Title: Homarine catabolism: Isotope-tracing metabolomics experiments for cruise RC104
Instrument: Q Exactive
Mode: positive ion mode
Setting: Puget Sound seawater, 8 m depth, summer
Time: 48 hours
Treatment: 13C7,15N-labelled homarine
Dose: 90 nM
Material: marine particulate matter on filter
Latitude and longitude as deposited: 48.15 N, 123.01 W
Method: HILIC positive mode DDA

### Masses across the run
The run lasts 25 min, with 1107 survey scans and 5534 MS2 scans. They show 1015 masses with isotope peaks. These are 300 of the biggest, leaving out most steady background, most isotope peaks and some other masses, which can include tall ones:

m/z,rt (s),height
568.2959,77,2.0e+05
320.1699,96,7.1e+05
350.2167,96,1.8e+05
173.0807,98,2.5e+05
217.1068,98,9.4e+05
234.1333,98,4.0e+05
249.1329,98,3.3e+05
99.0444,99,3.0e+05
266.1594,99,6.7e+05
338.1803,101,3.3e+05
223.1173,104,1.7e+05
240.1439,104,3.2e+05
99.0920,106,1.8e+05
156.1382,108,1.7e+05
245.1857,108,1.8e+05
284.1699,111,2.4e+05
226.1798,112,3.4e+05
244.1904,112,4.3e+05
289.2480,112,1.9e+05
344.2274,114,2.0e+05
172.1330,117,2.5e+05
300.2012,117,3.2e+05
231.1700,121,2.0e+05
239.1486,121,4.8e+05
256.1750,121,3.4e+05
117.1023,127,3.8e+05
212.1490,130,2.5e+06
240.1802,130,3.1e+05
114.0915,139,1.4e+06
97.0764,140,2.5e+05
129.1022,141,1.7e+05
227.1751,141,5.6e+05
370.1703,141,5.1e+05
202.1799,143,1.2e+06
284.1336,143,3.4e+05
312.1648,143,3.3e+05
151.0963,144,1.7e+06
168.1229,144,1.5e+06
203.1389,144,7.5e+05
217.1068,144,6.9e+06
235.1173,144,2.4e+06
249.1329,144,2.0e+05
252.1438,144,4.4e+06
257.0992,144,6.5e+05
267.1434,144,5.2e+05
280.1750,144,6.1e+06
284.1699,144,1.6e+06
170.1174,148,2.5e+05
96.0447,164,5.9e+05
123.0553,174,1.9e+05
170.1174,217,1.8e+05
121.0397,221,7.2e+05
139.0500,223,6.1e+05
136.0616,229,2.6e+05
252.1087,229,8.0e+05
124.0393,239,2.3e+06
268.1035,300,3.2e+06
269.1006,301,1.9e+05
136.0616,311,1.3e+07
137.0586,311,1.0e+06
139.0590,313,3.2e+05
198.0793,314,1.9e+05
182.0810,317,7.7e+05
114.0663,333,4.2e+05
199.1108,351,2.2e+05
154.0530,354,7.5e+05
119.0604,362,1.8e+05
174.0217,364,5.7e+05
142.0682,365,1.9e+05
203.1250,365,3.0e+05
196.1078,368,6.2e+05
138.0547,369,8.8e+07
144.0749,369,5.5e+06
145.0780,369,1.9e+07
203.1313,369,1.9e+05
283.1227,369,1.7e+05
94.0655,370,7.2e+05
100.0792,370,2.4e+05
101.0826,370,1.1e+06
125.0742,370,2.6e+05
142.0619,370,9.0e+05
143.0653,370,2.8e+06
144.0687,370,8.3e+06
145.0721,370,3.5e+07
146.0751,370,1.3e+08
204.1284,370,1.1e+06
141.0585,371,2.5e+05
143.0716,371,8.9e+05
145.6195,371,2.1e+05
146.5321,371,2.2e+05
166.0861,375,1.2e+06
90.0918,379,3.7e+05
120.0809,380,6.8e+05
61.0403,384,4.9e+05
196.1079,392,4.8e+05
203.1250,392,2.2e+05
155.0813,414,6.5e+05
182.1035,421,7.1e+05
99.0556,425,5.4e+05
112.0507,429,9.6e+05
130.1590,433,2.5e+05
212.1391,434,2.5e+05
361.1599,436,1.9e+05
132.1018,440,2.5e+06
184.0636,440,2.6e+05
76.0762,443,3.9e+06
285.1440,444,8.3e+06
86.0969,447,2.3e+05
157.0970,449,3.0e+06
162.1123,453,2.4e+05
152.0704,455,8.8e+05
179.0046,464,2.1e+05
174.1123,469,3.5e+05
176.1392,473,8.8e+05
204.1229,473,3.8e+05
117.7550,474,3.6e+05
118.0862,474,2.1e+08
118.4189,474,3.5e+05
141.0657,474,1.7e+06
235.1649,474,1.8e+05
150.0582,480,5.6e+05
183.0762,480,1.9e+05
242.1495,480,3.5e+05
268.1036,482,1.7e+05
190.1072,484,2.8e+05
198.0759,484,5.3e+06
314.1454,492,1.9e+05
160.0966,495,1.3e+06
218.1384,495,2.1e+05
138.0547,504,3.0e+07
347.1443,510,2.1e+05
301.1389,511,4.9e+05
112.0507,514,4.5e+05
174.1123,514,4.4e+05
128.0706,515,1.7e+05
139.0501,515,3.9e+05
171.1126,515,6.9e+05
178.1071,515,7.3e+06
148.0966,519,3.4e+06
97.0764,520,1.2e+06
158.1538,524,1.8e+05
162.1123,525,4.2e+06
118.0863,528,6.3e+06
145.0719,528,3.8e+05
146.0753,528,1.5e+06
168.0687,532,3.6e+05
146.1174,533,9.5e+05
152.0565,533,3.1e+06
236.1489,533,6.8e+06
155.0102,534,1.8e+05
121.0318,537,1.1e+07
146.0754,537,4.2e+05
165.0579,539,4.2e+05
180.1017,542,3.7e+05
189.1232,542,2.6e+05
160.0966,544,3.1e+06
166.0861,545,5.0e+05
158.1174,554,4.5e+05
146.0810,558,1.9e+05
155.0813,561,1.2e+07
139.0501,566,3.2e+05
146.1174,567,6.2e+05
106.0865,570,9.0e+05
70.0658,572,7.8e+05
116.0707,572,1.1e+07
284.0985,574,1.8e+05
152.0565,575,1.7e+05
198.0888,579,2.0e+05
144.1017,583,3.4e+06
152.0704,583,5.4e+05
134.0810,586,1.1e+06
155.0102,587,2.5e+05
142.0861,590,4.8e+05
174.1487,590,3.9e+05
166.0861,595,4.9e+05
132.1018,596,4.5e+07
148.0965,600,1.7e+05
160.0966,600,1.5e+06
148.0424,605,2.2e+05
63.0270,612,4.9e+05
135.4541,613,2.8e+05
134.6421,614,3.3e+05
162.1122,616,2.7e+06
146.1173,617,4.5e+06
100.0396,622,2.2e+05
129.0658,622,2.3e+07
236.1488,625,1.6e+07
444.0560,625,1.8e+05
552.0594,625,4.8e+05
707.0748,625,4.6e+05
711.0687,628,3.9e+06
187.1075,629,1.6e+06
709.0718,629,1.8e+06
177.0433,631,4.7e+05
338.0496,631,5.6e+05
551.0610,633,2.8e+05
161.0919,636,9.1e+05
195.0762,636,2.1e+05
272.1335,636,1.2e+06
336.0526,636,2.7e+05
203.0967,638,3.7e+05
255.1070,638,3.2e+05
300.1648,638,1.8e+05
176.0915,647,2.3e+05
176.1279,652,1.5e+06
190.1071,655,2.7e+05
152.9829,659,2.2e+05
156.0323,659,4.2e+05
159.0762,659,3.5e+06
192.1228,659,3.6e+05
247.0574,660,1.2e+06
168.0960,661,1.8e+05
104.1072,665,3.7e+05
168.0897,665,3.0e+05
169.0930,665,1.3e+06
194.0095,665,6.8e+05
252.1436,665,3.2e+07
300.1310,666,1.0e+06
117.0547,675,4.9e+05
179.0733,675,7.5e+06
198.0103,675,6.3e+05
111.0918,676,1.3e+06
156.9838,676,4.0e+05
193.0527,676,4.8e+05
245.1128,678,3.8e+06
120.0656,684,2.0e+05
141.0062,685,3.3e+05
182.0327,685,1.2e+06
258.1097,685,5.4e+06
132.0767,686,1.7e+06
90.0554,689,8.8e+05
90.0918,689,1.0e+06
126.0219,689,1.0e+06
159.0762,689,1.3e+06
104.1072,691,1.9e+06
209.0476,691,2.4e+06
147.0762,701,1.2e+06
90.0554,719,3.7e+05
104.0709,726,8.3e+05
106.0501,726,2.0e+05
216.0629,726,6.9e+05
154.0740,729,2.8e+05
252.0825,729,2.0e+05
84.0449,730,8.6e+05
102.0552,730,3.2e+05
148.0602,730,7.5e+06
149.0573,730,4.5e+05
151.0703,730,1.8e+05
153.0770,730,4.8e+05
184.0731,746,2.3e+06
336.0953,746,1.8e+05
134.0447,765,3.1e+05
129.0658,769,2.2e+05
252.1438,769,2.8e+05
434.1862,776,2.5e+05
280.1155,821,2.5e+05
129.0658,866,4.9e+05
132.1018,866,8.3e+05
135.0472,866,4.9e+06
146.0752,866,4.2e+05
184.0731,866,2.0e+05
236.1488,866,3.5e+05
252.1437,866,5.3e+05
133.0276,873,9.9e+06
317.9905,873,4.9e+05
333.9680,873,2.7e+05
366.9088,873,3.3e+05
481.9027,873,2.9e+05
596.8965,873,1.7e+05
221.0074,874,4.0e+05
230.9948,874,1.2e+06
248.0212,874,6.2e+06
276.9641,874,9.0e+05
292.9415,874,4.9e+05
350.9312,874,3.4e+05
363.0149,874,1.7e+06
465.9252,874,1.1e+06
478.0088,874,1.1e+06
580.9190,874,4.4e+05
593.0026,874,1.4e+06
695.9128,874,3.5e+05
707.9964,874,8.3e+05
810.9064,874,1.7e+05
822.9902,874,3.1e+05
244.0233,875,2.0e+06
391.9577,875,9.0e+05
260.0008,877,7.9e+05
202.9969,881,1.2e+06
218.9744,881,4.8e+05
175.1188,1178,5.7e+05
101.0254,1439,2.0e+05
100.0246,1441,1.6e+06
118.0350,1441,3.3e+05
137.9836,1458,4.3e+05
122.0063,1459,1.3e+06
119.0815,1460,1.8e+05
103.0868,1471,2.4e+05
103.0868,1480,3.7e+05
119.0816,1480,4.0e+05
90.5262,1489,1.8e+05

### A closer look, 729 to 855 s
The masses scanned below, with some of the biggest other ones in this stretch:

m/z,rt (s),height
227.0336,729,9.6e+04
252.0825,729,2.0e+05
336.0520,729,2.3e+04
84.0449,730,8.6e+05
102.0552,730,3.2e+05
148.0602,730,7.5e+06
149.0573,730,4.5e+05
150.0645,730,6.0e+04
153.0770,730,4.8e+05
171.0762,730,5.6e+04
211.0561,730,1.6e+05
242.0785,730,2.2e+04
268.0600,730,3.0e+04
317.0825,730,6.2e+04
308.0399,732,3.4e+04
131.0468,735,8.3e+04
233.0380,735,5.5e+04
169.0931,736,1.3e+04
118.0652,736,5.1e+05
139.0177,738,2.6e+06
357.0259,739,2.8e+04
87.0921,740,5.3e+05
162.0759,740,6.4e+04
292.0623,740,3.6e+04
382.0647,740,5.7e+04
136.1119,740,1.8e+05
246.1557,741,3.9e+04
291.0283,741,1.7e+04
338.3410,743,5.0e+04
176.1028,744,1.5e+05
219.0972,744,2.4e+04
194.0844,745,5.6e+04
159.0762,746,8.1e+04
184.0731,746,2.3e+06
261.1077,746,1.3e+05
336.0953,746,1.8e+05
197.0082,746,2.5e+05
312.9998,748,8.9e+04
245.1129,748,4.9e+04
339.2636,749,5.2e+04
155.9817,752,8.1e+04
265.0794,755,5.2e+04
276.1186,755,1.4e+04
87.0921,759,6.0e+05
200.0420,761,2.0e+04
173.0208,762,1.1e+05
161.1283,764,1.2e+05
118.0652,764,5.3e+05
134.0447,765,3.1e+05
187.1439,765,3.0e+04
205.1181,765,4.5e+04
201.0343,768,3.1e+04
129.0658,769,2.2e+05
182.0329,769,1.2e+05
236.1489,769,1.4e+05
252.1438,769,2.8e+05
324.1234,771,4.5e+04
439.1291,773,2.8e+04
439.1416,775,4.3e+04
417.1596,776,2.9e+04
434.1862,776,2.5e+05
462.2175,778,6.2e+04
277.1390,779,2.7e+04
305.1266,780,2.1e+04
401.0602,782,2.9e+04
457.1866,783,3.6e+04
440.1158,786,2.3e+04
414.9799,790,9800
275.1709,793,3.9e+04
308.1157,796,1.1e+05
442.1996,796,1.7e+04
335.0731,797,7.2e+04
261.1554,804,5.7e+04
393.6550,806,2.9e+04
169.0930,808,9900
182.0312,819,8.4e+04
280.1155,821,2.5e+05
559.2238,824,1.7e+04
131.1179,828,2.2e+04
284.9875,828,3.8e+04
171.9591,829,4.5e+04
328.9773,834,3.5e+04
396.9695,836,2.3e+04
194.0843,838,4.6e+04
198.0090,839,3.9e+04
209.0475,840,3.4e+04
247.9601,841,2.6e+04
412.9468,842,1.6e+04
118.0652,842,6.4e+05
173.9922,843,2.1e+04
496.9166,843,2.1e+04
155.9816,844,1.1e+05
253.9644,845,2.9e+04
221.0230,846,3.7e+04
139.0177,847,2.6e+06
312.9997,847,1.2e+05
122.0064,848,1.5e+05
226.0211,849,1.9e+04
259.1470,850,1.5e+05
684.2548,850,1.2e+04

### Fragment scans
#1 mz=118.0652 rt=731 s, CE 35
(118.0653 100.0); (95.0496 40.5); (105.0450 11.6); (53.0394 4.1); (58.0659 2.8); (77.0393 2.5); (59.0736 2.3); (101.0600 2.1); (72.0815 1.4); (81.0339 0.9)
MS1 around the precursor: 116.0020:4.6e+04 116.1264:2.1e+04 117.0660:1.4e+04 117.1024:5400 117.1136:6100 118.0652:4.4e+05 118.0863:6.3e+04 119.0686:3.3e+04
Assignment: Tentative composition C8H8N+.

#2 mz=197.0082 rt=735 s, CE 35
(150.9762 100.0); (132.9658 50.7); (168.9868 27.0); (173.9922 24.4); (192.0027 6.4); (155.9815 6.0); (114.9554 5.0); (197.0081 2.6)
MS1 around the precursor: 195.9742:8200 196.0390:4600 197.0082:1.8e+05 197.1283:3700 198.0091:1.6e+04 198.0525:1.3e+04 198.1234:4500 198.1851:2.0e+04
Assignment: Reads as inorganic or metal-containing ion. Estimated probability 0.80.

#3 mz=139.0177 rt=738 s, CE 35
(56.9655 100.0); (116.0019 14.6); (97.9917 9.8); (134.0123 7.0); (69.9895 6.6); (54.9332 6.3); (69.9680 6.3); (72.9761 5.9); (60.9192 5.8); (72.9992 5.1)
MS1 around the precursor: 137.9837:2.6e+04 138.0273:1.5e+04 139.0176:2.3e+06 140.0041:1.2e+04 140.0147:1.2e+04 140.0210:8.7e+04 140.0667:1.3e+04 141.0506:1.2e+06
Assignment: Probably not a sample metabolite as such: calcium adduct ion, CaC4H7N2O+. A better scan would help confirm this. Estimated probability 0.90.

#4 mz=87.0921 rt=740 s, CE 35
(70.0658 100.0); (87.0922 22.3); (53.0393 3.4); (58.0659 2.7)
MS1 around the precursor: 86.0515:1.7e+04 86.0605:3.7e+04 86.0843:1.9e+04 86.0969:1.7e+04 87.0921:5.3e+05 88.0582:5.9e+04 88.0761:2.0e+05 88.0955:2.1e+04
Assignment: Ion C4H11N2+, likely [M+H]+ of C4H10N2; structure open. Estimated probability 0.85.
Peak formulas, by exact mass: 87.0922 C4H11N2+ (precursor); 70.0658 C4H8N+ (NH3 lost)
Candidates for C4H10N2 [M+H]+, with the chance of each: 11% 2-methylprop-1-ene-1,1-diamine, CC(C)=C(N)N; 4% 1-imino-2-methylpropan-2-amine, CC(C)(N)C=N; 4% but-3-ene-1,1-diamine, C=CCC(N)N; 4% 2-(methylideneamino)propan-2-amine, C=NC(C)(C)N; 3% pyrrolidin-3-amine, NC1CCNC1; 74% not listed

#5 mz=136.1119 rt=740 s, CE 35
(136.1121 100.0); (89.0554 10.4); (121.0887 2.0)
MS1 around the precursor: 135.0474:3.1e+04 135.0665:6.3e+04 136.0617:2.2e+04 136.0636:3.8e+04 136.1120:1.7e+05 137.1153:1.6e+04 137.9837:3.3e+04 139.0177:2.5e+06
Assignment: Tentative composition C9H14N+.

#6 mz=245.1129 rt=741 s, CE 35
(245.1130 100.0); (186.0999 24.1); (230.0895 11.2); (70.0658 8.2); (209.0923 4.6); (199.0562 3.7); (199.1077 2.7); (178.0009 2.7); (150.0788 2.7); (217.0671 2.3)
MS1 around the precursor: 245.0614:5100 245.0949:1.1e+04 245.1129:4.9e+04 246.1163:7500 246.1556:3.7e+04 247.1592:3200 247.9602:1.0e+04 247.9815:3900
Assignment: Likely palythine, COC1C(=N)CC(O)(CO)CC1=NCC(=O)O (C10H16N2O5, [M+H]+). Estimated probability 0.79. Class: Carboxylic acids and derivatives.
Peak formulas, by exact mass: 245.1130 C10H17N2O5+ (precursor); 230.0895 C9H14N2O5+•; 209.0923 C10H13N2O3+ (2 H2O lost); 199.1077 C9H15N2O3+ (CH2O2 lost); 150.0788 C8H10N2O+•; 70.0658 C4H8N+
Candidates for C10H16N2O5 [M+H]+, with the chance of each: 79% palythine, COC1C(=N)CC(O)(CO)CC1=NCC(=O)O; 21% not listed

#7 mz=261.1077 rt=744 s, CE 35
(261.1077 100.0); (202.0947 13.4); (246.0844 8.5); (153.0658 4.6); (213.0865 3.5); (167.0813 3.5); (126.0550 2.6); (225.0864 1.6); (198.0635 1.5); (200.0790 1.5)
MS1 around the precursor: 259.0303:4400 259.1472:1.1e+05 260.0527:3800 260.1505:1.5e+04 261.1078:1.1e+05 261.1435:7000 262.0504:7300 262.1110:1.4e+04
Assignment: Ion C10H17N2O6+, likely [M+H]+ of C10H16N2O6; structure open. Estimated probability 0.99. Class: Carboxylic acids and derivatives.
Peak formulas, by exact mass: 261.1077 C10H17N2O6+ (precursor); 246.0844 C9H14N2O6+•; 213.0865 C9H13N2O4+ (CH4O2 lost); 200.0790 C8H12N2O4+•; 198.0635 C8H10N2O4+•; 167.0813 C8H11N2O2+ (C2H6O4 lost); 153.0658 C7H9N2O2+; 126.0550 C6H8NO2+
Candidates for C10H16N2O6 [M+H]+, with the chance of each: 12% COC1=C(N)CC(O)(CO)C(O)C1=NCC(=O)O (in silico); 7% COC1=C(N)C(O)C(O)(CO)CC1=NCC(=O)O (in silico); 81% not listed

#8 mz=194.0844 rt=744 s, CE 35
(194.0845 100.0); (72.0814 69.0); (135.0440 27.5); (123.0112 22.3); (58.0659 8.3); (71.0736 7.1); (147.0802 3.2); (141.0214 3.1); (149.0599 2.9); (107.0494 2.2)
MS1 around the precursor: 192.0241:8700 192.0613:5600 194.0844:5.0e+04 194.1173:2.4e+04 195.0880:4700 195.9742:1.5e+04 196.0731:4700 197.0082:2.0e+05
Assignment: Tentative composition C7H16NO3S+. Estimated probability 0.77.
Peak formulas, by exact mass: 194.0845 C7H16NO3S+ (precursor); 123.0112 C3H7O3S+ (C4H9N lost); 72.0814 C4H10N+; 58.0659 C3H8N+

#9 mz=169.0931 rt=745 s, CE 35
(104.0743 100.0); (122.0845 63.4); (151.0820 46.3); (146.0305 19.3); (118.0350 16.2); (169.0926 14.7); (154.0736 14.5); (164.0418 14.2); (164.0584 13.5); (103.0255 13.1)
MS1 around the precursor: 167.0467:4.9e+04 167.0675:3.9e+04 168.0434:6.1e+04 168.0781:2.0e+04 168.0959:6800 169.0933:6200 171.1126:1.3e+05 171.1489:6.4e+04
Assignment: Losses from the precursor: H2O to 151.0820.

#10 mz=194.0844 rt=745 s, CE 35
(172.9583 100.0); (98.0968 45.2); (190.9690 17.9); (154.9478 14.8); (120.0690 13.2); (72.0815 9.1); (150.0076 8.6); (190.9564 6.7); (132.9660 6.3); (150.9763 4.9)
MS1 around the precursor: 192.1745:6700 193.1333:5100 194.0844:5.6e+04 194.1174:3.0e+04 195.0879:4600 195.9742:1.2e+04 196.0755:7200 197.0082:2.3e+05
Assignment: Tentative composition C7H16NO3S+. A better scan would help confirm this. Much of the strong signal is not assigned to this ion.

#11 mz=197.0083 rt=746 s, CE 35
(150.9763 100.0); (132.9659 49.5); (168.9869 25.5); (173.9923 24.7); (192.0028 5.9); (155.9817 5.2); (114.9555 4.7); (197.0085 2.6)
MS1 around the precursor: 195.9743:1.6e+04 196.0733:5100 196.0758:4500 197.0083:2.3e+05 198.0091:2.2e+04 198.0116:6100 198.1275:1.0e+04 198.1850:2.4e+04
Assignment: Reads as inorganic or metal-containing ion. Estimated probability 0.80.

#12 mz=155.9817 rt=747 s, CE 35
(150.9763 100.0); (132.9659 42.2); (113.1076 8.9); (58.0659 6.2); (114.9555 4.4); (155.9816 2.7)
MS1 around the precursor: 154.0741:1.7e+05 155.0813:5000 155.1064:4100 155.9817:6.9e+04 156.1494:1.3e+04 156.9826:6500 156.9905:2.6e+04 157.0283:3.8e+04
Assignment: Reads as inorganic or metal-containing ion. Estimated probability 0.80.

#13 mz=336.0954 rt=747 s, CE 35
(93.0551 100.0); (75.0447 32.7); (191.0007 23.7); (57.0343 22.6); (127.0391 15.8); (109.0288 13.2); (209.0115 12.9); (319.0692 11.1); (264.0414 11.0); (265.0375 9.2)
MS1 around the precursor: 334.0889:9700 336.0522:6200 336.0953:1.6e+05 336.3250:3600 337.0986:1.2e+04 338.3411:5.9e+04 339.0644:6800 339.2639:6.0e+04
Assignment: [M+NH4]+ of C9H18O10S; a weak lead is O=S(=O)(O)CC1OC(OCC(O)CO)C(O)C(O)C1O or something close to it. Estimated probability 0.67. Class: Glycerolipids.
Peak formulas, by exact mass: 319.0692 C9H19O10S+ (NH3 lost); 265.0375 C9H13O7S+; 209.0115 C6H9O6S+; 191.0007 C6H7O5S+; 127.0391 C6H7O3+; 109.0288 C6H5O2+; 93.0551 C3H9O3+; 75.0447 C3H7O2+; 57.0343 C3H5O+

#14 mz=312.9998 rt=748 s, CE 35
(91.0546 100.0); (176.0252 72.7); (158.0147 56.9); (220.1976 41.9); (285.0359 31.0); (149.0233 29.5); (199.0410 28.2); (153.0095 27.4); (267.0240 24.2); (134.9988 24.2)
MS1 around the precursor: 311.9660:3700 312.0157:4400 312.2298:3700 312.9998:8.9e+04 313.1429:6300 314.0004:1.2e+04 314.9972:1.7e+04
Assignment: By mass alone: 149.0233 C8H5O3+, 91.0546 C7H7+. Possible markers: 149.0233 (phthalate), 91.0546 (benzyl or tropylium).

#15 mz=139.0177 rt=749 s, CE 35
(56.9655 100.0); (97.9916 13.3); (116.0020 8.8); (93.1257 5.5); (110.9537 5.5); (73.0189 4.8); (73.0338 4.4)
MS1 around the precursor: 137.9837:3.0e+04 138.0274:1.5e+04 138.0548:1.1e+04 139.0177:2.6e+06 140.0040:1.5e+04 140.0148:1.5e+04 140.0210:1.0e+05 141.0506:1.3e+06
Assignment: Probably not a sample metabolite as such: calcium adduct ion, CaC4H7N2O+. A better scan would help confirm this. Estimated probability 0.90.

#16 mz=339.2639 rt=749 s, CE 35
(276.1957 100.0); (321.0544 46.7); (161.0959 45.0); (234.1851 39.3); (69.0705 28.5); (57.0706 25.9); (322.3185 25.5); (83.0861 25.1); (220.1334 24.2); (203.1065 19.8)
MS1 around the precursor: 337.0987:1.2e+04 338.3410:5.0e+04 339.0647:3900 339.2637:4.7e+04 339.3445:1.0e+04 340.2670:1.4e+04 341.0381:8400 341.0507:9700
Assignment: Tentative composition C19H35N2O3+. Estimated probability 0.56.
Peak formulas, by exact mass: 276.1957 C17H26NO2+; 234.1851 C15H24NO+; 161.0959 C11H13O+; 83.0861 C6H11+; 69.0705 C5H9+; 57.0706 C4H9+

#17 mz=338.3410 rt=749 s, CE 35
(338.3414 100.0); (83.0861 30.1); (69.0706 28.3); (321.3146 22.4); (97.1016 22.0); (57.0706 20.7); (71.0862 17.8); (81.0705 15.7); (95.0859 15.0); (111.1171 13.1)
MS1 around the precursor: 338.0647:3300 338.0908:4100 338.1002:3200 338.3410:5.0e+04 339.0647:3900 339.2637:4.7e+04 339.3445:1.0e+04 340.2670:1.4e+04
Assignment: Likely the lipid FA 22:1 amide (C22H43NO, [M+H]+). Estimated probability 0.84.
Peak formulas, by exact mass: 338.3414 C22H44NO+ (precursor); 111.1171 C8H15+; 97.1016 C7H13+; 95.0859 C7H11+; 83.0861 C6H11+; 81.0705 C6H9+; 71.0862 C5H11+; 69.0706 C5H9+; 57.0706 C4H9+

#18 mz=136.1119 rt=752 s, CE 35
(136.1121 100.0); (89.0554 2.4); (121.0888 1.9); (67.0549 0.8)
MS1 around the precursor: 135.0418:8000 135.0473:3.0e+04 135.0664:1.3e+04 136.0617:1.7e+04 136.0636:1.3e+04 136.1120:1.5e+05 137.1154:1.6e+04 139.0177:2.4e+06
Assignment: Tentative composition C9H14N+. Estimated probability 0.89.
Peak formulas, by exact mass: 136.1121 C9H14N+ (precursor); 121.0888 C8H11N+•; 67.0549 C5H7+ (C4H7N lost)

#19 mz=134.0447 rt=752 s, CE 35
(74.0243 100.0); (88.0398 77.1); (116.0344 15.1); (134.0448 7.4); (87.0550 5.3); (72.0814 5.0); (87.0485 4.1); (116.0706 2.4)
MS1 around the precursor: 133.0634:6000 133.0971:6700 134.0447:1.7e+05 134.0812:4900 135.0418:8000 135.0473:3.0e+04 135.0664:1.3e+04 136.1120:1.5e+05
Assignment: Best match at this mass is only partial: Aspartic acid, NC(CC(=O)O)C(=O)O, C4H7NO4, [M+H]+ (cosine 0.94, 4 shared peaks). Losses from the precursor: H2O to 116.0344, CH2O2 to 88.0398, C2H4O2 to 74.0243. By mass alone: 116.0344 C4H6NO3+, 88.0398 C3H6NO2+, 74.0243 C2H4NO2+.

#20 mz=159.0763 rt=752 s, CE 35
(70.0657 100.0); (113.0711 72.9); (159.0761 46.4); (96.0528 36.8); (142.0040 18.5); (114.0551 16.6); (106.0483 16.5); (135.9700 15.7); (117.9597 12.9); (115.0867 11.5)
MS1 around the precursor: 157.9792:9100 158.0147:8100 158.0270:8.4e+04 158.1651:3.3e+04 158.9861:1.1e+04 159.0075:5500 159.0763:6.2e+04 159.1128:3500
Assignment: Ion formula C6H11N2O3+; adduct and structure open. This ion alone may not settle the call. Estimated probability 0.98.
Peak formulas, by exact mass: 159.0761 C6H11N2O3+ (precursor); 115.0867 C5H11N2O+ (CO2 lost); 114.0551 C5H8NO2+ (CH3NO lost); 113.0711 C5H9N2O+ (CH2O2 lost); 70.0657 C4H8N+ (C2H3NO3 lost)

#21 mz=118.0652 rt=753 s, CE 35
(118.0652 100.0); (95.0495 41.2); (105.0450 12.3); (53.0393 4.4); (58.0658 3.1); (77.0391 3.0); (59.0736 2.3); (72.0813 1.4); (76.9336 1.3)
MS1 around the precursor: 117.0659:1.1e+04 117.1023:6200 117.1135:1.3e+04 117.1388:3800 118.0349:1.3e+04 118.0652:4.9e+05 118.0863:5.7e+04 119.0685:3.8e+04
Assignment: Tentative composition C8H8N+.

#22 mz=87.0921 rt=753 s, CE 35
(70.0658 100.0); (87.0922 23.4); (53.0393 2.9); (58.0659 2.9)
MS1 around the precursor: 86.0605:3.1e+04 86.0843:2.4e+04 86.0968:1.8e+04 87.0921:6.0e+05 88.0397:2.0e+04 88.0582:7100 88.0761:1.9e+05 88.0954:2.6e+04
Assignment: Ion C4H11N2+, likely [M+H]+ of C4H10N2; structure open. Estimated probability 0.85.
Peak formulas, by exact mass: 87.0922 C4H11N2+ (precursor); 70.0658 C4H8N+ (NH3 lost)
Candidates for C4H10N2 [M+H]+, with the chance of each: 11% 2-methylprop-1-ene-1,1-diamine, CC(C)=C(N)N; 4% 1-imino-2-methylpropan-2-amine, CC(C)(N)C=N; 4% but-3-ene-1,1-diamine, C=CCC(N)N; 4% 2-(methylideneamino)propan-2-amine, C=NC(C)(C)N; 3% pyrrolidin-3-amine, NC1CCNC1; 74% not listed

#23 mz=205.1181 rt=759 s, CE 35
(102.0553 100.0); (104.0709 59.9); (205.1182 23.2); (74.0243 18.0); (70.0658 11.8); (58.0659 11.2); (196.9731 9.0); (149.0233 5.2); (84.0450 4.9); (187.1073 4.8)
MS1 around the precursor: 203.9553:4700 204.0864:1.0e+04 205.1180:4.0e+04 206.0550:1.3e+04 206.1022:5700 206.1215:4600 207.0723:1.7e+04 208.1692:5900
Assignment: Ion formula C8H17N2O4+; adduct and structure open. Estimated probability 1.00. Class: Carboxylic acids and derivatives.
Peak formulas, by exact mass: 205.1182 C8H17N2O4+ (precursor); 187.1073 C8H15N2O3+ (H2O lost); 104.0709 C4H10NO2+; 102.0553 C4H8NO2+; 84.0450 C4H6NO+; 74.0243 C2H4NO2+; 70.0658 C4H8N+; 58.0659 C3H8N+

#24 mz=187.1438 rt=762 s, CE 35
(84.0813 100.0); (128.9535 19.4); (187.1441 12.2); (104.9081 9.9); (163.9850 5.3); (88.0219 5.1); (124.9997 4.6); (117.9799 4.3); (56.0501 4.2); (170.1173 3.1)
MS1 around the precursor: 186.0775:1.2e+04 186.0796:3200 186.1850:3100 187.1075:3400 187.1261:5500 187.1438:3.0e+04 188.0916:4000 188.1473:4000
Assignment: Tentative composition C9H19N2O2+. Estimated probability 0.86.
Peak formulas, by exact mass: 187.1441 C9H19N2O2+ (precursor); 84.0813 C5H10N+; 56.0501 C3H6N+

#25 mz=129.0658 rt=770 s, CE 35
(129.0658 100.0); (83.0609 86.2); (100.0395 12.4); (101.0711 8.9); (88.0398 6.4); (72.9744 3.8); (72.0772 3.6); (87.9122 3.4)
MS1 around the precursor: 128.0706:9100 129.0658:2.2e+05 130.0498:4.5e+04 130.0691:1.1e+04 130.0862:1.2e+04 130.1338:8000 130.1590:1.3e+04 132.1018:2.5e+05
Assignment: Ion C5H9N2O2+, likely [M+H]+ of C5H8N2O2; structure open. Estimated probability 0.84. Class: Carboxylic acids and derivatives.
Peak formulas, by exact mass: 129.0658 C5H9N2O2+ (precursor); 101.0711 C4H9N2O+ (CO lost); 100.0395 C4H6NO2+ (CH3N lost); 88.0398 C3H6NO2+ (C2H3N lost); 83.0609 C4H7N2+ (CH2O2 lost)
Candidates for C5H8N2O2 [M+H]+, with the chance of each: 10% 1,2,5,6-tetrahydropyrimidine-6-carboxylic acid, O=C(O)C1CC=NCN1; 8% 1,2,3,6-tetrahydropyrazine-2-carboxylic acid, O=C(O)C1CN=CCN1; 82% not listed

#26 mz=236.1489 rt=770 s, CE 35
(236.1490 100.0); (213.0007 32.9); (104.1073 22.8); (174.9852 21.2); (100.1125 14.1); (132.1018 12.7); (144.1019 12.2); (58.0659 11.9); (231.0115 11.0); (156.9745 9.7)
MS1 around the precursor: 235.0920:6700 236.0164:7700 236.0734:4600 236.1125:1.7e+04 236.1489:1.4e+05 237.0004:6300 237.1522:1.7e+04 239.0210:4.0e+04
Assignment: Tentative composition C10H22NO5+. The call may need more than this one scan. Estimated probability 0.81.
Peak formulas, by exact mass: 236.1490 C10H22NO5+ (precursor); 144.1019 C7H14NO2+ (C3H8O3 lost); 132.1018 C6H14NO2+; 104.1073 C5H14NO+; 100.1125 C6H14N+; 58.0659 C3H8N+

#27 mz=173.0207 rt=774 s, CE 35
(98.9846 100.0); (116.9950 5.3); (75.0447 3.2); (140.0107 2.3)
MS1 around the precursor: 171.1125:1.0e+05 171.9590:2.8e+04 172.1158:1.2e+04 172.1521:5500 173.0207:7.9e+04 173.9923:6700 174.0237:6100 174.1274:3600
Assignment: Ion C3H10O6P+, likely [M+H]+ of C3H9O6P; structure open. Estimated probability 0.97.
Peak formulas, by exact mass: 116.9950 H6O5P+ (C3H4O lost); 98.9846 H4O4P+ (C3H6O2 lost)
Candidates for C3H9O6P [M+H]+, with the chance of each: 31% Glycerol 3-phosphate, O=P(O)(O)OCC(O)CO; 13% Glycerol 2-phosphate, O=P(O)(O)OC(CO)CO; 56% not listed

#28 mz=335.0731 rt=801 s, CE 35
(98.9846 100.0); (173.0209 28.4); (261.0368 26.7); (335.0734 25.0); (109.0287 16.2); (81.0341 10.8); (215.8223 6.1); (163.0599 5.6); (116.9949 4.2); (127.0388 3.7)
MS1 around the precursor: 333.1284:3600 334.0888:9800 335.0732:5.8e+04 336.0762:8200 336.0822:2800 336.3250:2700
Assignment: Ion C9H20O11P+, likely [M+H]+ of C9H19O11P; structure open. Estimated probability 1.00. Class: Glycerophospholipids.
Peak formulas, by exact mass: 335.0734 C9H20O11P+ (precursor); 261.0368 C6H14O9P+ (C3H6O2 lost); 173.0209 C3H10O6P+; 163.0599 C6H11O5+; 109.0287 C6H5O2+; 98.9846 H4O4P+; 81.0341 C5H5O+
Candidates for C9H19O11P [M+H]+, with the chance of each: 39% Glycerylphosphoinositol, O=P(O)(OCC(O)CO)OC1C(O)C(O)C(O)C(O)C1O; 4% O=P(O)(OCC(O)CO)OC1OC(CO)C(O)C(O)C1O; 3% O=P(O)(OC(CO)CO)OC1C(O)C(O)C(O)C(O)C1O (in silico); 54% not listed

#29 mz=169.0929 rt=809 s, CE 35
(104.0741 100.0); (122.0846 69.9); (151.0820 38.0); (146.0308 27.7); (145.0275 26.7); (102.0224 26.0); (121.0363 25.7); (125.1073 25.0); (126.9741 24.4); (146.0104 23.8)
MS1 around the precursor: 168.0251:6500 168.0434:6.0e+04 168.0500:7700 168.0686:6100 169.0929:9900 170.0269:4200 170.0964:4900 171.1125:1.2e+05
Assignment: Losses from the precursor: H2O to 151.0820.

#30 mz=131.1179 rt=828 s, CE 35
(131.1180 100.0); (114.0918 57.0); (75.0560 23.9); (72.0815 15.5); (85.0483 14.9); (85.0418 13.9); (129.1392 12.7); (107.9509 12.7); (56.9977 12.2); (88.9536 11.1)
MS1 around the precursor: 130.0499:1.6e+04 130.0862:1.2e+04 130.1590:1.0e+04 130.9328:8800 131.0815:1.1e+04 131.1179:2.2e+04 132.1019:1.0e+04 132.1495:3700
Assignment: Ion C6H15N2O+, likely [M+H]+ of C6H14N2O; structure open. Estimated probability 0.96.
Peak formulas, by exact mass: 131.1180 C6H15N2O+ (precursor); 114.0918 C6H12NO+ (NH3 lost); 75.0560 C2H7N2O+ (C4H8 lost); 72.0815 C4H10N+ (C2H5NO lost)
Candidates for C6H14N2O [M+H]+, with the chance of each: 35% N-acetylputrescine, CC(=O)NCCCCN; 65% not listed

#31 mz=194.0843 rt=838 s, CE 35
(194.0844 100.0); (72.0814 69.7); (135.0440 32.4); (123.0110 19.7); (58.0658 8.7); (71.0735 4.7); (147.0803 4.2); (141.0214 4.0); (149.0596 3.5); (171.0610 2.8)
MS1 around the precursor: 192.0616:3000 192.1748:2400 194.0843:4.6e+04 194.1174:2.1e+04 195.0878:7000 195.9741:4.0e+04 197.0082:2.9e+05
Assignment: Tentative composition C7H16NO3S+. Estimated probability 0.77.
Peak formulas, by exact mass: 194.0844 C7H16NO3S+ (precursor); 123.0110 C3H7O3S+ (C4H9N lost); 72.0814 C4H10N+; 58.0658 C3H8N+

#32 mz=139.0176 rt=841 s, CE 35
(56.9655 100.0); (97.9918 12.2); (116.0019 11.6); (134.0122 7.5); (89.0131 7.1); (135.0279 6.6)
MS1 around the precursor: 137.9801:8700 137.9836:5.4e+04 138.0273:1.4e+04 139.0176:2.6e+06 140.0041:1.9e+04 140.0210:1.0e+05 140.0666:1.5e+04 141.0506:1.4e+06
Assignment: Reads as inorganic or metal-containing ion. A better scan would help confirm this. Estimated probability 0.78.

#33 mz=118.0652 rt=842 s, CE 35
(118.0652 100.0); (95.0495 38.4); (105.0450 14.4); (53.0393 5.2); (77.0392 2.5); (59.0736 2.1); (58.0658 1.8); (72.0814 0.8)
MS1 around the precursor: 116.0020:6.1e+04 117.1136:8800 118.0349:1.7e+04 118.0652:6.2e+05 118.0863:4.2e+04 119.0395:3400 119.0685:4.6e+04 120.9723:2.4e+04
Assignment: Tentative composition C8H8N+.

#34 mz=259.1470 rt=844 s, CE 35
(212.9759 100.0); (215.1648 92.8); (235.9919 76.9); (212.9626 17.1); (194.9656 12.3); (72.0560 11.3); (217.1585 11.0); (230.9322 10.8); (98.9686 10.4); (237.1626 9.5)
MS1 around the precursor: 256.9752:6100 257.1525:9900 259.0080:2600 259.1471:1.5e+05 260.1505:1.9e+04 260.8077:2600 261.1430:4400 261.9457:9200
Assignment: Reads as inorganic or metal-containing ion. A better scan would help confirm this. Estimated probability 0.78.

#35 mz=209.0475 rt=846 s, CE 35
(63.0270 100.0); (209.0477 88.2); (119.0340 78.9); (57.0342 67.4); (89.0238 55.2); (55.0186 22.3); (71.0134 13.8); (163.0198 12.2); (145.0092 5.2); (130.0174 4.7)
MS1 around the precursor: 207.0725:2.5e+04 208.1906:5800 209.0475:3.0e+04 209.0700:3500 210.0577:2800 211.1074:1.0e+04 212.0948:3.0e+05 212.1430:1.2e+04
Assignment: Tentative composition C7H13O5S+. Estimated probability 0.85.
Peak formulas, by exact mass: 209.0477 C7H13O5S+ (precursor); 119.0340 C4H7O4+ (C3H6OS lost); 89.0238 C3H5O3+; 71.0134 C3H3O2+; 63.0270 C2H7S+; 57.0342 C3H5O+; 55.0186 C3H3O+
Candidates for C7H13O5S [M]+, with the chance of each: 9% C[S+](C)CC(C(=O)O)C(O)C(=O)O (in silico); 7% C[S+](C)CC(O)C(O)C(=O)C(=O)O (in silico); 84% not listed

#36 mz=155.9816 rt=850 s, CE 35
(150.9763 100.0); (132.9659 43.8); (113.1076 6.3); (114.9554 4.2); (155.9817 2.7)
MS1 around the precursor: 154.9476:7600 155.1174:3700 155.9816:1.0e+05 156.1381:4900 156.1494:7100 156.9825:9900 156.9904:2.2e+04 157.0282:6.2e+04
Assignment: Reads as inorganic or metal-containing ion. Estimated probability 0.80.

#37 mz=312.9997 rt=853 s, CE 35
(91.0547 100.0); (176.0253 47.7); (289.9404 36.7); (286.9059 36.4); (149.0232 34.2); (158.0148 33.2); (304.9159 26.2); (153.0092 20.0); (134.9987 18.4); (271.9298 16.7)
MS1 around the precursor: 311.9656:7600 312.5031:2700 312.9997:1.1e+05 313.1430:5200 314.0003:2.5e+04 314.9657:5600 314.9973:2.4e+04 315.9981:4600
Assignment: By mass alone: 149.0232 C8H5O3+, 91.0547 C7H7+. Possible markers: 149.0232 (phthalate), 91.0547 (benzyl or tropylium).

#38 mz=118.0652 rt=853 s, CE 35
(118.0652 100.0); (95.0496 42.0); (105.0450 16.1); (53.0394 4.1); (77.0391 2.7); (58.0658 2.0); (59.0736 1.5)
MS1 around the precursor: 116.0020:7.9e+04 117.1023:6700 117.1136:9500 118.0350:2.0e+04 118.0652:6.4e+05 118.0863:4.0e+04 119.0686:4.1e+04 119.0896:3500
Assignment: Tentative composition C8H8N+.

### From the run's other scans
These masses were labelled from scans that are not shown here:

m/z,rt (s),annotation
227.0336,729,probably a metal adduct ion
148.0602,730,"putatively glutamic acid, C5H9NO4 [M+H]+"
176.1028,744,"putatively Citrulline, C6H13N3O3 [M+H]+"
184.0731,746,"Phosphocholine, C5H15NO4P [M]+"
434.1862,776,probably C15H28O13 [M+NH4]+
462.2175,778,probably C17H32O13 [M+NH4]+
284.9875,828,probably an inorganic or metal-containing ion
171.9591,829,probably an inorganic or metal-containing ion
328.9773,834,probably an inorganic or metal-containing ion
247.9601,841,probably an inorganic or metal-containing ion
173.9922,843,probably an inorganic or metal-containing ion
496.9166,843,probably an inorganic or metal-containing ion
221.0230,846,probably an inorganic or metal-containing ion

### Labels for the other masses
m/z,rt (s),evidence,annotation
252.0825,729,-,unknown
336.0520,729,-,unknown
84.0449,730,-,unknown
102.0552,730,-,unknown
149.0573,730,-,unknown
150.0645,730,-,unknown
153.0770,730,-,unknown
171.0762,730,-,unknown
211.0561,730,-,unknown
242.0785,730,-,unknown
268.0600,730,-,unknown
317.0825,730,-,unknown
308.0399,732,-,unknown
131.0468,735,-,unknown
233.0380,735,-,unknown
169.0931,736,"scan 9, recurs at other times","unknown (perhaps background, or a peak's tail)"
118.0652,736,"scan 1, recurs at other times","tentatively C8H8N+ (perhaps background, or a peak's tail)"
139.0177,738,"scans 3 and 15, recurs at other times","probably a calcium adduct ion (perhaps background, or a peak's tail)"
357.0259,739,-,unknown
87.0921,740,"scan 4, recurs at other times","probably C4H10N2 [M+H]+ (perhaps background, or a peak's tail)"
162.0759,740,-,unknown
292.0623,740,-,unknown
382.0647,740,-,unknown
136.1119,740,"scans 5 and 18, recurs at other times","tentatively C9H14N+ (perhaps background, or a peak's tail)"
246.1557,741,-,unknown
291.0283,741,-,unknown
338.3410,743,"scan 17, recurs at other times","likely FA 22:1 amide, C22H43NO [M+H]+, usually a lab contaminant (perhaps background, or a peak's tail)"
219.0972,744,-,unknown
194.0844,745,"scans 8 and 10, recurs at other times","tentatively C7H16NO3S+ (perhaps background, or a peak's tail)"
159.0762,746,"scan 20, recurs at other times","probably C6H11N2O3+ (perhaps background, or a peak's tail)"
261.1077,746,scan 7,probably C10H16N2O6 [M+H]+
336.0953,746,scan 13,"tentatively O=S(=O)(O)CC1OC(OCC(O)CO)C(O)C(O)C1O or an isomer, C9H18O10S [M+NH4]+"
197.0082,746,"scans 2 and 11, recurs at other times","probably an inorganic or metal-containing ion (perhaps background, or a peak's tail)"
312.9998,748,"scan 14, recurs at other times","unknown (perhaps background, or a peak's tail)"
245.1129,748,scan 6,"likely palythine, C10H16N2O5 [M+H]+"
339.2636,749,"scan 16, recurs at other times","tentatively C19H35N2O3+ (perhaps background, or a peak's tail)"
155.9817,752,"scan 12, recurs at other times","probably an inorganic or metal-containing ion (perhaps background, or a peak's tail)"
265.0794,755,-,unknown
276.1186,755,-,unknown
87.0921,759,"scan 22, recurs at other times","probably C4H10N2 [M+H]+ (perhaps background, or a peak's tail)"
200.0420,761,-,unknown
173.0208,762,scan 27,probably C3H9O6P [M+H]+
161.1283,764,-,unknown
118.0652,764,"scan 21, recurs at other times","tentatively C8H8N+ (perhaps background, or a peak's tail)"
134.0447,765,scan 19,unknown
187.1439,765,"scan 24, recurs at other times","tentatively C9H19N2O2+ (perhaps background, or a peak's tail)"
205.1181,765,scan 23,C8H17N2O4+
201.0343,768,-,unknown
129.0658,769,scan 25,probably C5H8N2O2 [M+H]+
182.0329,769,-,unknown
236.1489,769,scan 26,tentatively C10H22NO5+
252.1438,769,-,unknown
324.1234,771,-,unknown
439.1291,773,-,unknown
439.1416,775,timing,probably [M+Na]+ of the molecule that gives 434.1862 (C15H28O13)
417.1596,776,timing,probably [M+H]+ of the molecule that gives 434.1862 (C15H28O13)
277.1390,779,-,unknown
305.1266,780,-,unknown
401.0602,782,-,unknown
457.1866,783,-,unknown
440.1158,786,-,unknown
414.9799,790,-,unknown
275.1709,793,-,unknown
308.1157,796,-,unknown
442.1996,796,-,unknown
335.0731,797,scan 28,probably C9H19O11P [M+H]+
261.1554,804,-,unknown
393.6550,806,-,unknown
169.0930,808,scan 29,unknown
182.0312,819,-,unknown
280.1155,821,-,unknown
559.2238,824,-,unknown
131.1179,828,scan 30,probably C6H14N2O [M+H]+
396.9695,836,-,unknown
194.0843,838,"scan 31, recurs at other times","tentatively C7H16NO3S+ (perhaps background, or a peak's tail)"
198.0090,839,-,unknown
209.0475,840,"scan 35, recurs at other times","tentatively C7H13O5S+ (perhaps background, or a peak's tail)"
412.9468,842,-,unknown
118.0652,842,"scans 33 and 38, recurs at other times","tentatively C8H8N+ (perhaps background, or a peak's tail)"
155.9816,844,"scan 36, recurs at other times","probably an inorganic or metal-containing ion (perhaps background, or a peak's tail)"
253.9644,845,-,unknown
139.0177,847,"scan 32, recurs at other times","probably an inorganic or metal-containing ion (perhaps background, or a peak's tail)"
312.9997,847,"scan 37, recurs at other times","unknown (perhaps background, or a peak's tail)"
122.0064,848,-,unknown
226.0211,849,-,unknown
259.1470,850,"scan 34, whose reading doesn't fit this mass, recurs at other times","unknown (perhaps background, or a peak's tail)"
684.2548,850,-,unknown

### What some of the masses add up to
- At 776 s, 3 masses probably come from one molecule, C15H28O13: 434.1862 [M+NH4]+, 417.1596 [M+H]+ and 439.1416 [M+Na]+.